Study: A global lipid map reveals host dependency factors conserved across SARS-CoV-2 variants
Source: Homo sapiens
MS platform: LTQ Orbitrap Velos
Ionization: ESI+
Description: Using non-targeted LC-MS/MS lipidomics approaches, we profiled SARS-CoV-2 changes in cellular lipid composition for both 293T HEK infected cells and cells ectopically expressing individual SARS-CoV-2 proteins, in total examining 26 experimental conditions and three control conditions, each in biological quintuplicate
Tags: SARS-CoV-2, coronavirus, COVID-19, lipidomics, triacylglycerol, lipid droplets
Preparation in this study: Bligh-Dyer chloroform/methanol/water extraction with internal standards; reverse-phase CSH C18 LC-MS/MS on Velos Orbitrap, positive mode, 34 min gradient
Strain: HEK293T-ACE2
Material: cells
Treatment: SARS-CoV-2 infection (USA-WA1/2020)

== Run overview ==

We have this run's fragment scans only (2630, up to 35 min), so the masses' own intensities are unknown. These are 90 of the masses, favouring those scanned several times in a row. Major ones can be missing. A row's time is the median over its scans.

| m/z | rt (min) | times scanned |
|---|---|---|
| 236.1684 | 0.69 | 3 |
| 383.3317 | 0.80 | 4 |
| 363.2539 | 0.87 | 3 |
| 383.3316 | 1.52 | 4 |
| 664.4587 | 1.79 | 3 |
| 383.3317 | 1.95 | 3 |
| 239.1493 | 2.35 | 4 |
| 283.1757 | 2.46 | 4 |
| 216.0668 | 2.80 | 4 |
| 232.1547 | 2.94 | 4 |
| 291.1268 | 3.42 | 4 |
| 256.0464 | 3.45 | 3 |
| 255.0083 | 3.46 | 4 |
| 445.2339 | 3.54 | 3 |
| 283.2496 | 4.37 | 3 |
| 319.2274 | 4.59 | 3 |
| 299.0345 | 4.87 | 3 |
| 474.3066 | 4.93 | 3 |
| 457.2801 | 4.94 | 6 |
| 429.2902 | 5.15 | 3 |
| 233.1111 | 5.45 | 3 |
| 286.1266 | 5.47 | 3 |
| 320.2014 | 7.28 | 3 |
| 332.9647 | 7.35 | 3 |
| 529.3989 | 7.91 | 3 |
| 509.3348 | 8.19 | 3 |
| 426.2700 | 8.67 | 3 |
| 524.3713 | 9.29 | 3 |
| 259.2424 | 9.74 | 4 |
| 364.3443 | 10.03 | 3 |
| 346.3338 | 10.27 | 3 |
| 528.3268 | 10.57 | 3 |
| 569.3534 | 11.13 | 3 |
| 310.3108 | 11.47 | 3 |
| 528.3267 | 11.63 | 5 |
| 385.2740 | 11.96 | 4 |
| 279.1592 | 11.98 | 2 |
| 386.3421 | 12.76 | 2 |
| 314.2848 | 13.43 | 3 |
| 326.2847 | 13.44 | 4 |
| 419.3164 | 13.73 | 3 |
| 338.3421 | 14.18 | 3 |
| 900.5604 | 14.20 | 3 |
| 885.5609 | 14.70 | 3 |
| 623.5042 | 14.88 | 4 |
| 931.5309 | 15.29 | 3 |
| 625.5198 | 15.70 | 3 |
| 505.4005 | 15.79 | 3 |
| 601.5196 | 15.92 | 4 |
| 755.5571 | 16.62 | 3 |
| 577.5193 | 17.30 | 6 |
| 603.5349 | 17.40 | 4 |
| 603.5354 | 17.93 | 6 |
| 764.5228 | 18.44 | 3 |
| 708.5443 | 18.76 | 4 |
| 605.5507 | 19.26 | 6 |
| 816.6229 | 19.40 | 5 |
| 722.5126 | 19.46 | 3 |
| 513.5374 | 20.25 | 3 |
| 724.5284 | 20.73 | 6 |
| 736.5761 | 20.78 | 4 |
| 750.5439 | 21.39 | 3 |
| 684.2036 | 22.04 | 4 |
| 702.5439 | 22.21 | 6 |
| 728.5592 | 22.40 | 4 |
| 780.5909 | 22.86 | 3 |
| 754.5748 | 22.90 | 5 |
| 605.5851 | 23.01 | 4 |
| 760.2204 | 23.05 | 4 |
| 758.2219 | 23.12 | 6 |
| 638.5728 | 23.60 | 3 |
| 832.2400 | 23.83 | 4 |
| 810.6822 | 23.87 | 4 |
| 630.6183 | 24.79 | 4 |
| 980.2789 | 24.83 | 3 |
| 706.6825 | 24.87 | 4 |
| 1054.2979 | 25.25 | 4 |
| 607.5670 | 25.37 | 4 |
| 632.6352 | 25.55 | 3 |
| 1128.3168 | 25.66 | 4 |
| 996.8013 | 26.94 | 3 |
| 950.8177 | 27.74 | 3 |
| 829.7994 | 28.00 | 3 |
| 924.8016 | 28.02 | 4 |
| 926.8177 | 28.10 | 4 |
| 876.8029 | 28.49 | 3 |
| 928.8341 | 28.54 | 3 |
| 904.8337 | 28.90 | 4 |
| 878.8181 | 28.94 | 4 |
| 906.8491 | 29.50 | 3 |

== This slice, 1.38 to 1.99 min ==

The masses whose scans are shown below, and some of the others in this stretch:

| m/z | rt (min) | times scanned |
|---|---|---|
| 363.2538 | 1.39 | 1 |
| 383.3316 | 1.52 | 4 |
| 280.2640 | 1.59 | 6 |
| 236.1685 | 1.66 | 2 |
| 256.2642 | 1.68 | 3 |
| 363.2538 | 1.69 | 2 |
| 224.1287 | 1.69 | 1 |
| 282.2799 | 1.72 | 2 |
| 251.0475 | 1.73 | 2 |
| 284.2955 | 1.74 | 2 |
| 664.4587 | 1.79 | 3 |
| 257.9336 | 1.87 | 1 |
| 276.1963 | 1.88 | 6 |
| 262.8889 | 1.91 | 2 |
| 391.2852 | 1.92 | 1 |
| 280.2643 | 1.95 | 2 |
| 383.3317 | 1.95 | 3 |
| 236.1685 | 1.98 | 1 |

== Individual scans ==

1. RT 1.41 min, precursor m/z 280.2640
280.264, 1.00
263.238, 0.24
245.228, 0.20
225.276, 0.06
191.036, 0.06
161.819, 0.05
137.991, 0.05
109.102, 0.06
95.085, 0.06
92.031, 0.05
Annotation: The ion is C18H34NO+.

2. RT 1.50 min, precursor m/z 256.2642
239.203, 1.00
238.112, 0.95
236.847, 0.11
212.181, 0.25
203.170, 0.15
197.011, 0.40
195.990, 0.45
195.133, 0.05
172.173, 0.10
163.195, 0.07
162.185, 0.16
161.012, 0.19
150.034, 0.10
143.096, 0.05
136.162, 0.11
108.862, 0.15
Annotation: Best ion formula, uncertain: C16H34NO+. This scan alone may not settle the call. Some main peaks are unassigned, so the spectrum may be mixed.

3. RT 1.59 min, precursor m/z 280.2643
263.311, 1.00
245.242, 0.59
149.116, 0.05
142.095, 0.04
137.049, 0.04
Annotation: The ion is C18H34NO+. This scan alone may not settle the call. Some main peaks are unassigned, so the spectrum may be mixed.

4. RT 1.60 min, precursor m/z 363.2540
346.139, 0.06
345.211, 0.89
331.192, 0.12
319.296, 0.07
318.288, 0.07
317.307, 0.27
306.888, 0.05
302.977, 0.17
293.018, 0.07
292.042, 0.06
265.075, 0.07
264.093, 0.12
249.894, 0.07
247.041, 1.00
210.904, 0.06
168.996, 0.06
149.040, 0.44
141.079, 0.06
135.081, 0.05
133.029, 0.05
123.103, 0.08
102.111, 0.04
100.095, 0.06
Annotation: Best ion formula, uncertain: C22H35O4+. This scan alone may not settle the call. Some main peaks are unassigned, so the spectrum may be mixed.

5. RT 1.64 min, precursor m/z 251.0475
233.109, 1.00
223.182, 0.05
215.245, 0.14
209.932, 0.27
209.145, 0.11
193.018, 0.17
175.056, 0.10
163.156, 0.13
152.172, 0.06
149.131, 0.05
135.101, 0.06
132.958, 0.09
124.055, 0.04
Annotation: Formula: undetermined. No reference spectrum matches.

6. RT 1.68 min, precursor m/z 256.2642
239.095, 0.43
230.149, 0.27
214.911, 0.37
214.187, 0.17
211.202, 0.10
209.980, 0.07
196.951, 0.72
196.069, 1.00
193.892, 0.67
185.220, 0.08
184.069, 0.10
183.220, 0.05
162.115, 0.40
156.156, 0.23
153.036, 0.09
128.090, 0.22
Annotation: Best ion formula, uncertain: C16H34NO+. This scan alone may not settle the call. Some main peaks are unassigned, so the spectrum may be mixed.

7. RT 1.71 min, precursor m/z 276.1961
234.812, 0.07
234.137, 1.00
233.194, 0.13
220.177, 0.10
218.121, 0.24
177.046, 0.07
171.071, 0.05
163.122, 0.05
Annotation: Best ion formula, uncertain: C17H26NO2+. Some main peaks are unassigned, so the spectrum may be mixed.

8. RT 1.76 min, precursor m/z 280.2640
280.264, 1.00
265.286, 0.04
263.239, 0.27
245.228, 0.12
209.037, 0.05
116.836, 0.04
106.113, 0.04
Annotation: The ion is C18H34NO+. This scan alone may not settle the call.

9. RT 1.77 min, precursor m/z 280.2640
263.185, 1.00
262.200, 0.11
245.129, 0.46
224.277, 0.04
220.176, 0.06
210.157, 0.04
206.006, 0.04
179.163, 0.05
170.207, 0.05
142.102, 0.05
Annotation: The ion is C18H34NO+. This scan alone may not settle the call. Some main peaks are unassigned, so the spectrum may be mixed.

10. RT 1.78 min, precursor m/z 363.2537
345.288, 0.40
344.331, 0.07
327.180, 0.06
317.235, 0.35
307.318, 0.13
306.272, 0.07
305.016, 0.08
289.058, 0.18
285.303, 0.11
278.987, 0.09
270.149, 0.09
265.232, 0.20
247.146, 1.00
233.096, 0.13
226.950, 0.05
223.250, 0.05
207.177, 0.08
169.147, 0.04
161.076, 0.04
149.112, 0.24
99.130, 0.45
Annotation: The ion is C22H35O4+. This scan alone may not settle the call. Some main peaks are unassigned, so the spectrum may be mixed.

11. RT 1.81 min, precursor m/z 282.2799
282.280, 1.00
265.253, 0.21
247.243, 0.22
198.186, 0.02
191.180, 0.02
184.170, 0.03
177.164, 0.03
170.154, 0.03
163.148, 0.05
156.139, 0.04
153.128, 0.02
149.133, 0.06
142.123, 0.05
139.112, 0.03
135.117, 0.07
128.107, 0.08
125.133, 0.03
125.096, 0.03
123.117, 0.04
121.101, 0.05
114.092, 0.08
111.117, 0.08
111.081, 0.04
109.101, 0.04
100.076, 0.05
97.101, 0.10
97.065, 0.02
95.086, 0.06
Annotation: A weak lead: FA 18:1 amide, C18H35NO, [M+H]+.
Annotated peaks: 95.086: C7H11+ | 97.065: C6H9O+ | 97.101: C7H13+ | 100.076: C5H10NO+ | 109.101: C8H13+ | 111.081: C7H11O+ | 111.117: C8H15+ | 114.092: C6H12NO+ | 121.101: C9H13+ | 123.117: C9H15+ | 125.096: C8H13O+ | 125.133: C9H17+ | 128.107: C7H14NO+ | 135.117: C10H15+ | 139.112: C9H15O+ | 142.123: C8H16NO+ | 149.133: C11H17+ | 153.128: C10H17O+ | 156.139: C9H18NO+ | 170.154: C10H20NO+ | 184.170: C11H22NO+ | 198.186: C12H24NO+ | 247.243: C18H31+ | 265.253: C18H33O+ | 282.280: precursor

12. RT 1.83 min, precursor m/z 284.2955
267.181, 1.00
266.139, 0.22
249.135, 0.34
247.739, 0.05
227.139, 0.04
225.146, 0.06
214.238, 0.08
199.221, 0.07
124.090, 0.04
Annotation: Best ion formula, uncertain: C18H38NO+. Some main peaks are unassigned, so the spectrum may be mixed.

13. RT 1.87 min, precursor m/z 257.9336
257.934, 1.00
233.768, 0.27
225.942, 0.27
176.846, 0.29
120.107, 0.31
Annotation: Likely inorganic or metal-containing ion.

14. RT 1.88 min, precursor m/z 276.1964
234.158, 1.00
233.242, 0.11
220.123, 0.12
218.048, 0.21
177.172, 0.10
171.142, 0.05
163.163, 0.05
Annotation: The ion is C17H26NO2+. This scan alone may not settle the call. Some main peaks are unassigned, so the spectrum may be mixed.

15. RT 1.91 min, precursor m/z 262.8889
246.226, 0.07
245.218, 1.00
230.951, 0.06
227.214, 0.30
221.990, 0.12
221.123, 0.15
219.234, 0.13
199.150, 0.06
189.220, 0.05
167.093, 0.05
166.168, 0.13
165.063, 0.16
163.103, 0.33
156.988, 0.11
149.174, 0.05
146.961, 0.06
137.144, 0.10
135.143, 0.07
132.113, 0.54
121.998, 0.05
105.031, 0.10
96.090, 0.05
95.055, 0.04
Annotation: Likely inorganic or metal-containing ion. This scan alone may not settle the call.

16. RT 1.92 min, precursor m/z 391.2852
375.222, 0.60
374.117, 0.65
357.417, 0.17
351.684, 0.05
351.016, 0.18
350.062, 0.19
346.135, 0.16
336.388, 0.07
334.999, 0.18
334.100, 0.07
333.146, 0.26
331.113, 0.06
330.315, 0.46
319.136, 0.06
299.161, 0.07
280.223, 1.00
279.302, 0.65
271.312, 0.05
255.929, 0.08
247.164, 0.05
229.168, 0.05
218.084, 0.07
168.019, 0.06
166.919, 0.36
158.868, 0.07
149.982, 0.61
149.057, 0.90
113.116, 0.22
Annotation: Best ion formula, uncertain: C24H39O4+. This scan alone may not settle the call. Some main peaks are unassigned, so the spectrum may be mixed.

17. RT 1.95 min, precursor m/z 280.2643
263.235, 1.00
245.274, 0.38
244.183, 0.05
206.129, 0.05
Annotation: The ion is C18H34NO+. This scan alone may not settle the call.

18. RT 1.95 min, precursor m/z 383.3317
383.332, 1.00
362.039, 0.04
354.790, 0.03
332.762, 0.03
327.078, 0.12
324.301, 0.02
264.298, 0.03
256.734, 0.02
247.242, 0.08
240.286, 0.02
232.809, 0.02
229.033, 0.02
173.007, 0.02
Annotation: Best ion formula, uncertain: C27H43O+. This scan alone may not settle the call.

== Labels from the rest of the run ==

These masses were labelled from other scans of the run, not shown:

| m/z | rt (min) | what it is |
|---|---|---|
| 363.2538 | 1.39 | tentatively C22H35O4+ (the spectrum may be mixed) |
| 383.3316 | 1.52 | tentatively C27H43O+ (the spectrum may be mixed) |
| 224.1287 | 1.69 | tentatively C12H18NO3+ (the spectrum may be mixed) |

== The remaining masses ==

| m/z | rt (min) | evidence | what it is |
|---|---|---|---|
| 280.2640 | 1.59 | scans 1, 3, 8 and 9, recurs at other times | probably C18H34NO+ (perhaps background, or a peak's tail) |
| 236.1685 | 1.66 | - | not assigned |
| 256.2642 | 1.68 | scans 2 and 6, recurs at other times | tentatively C16H34NO+ (the spectrum may be mixed) (perhaps background, or a peak's tail) |
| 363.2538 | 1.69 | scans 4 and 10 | tentatively C22H35O4+ (the spectrum may be mixed) |
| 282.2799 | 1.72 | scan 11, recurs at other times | tentatively FA 18:1 amide, C18H35NO [M+H]+, usually a lab contaminant (perhaps background, or a peak's tail) |
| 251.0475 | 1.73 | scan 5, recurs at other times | not assigned (perhaps background, or a peak's tail) |
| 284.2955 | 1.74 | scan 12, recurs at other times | tentatively C18H38NO+ (the spectrum may be mixed) (perhaps background, or a peak's tail) |
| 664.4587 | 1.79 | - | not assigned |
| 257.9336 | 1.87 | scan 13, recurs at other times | probably an inorganic or metal-containing ion (perhaps background, or a peak's tail) |
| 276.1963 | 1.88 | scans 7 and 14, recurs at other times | tentatively C17H26NO2+ (the spectrum may be mixed) (perhaps background, or a peak's tail) |
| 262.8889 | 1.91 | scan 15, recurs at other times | probably an inorganic or metal-containing ion (perhaps background, or a peak's tail) |
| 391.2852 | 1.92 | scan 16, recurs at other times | tentatively C24H39O4+ (the spectrum may be mixed) (perhaps background, or a peak's tail) |
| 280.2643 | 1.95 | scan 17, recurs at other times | probably C18H34NO+ (perhaps background, or a peak's tail) |
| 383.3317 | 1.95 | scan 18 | tentatively C27H43O+ |
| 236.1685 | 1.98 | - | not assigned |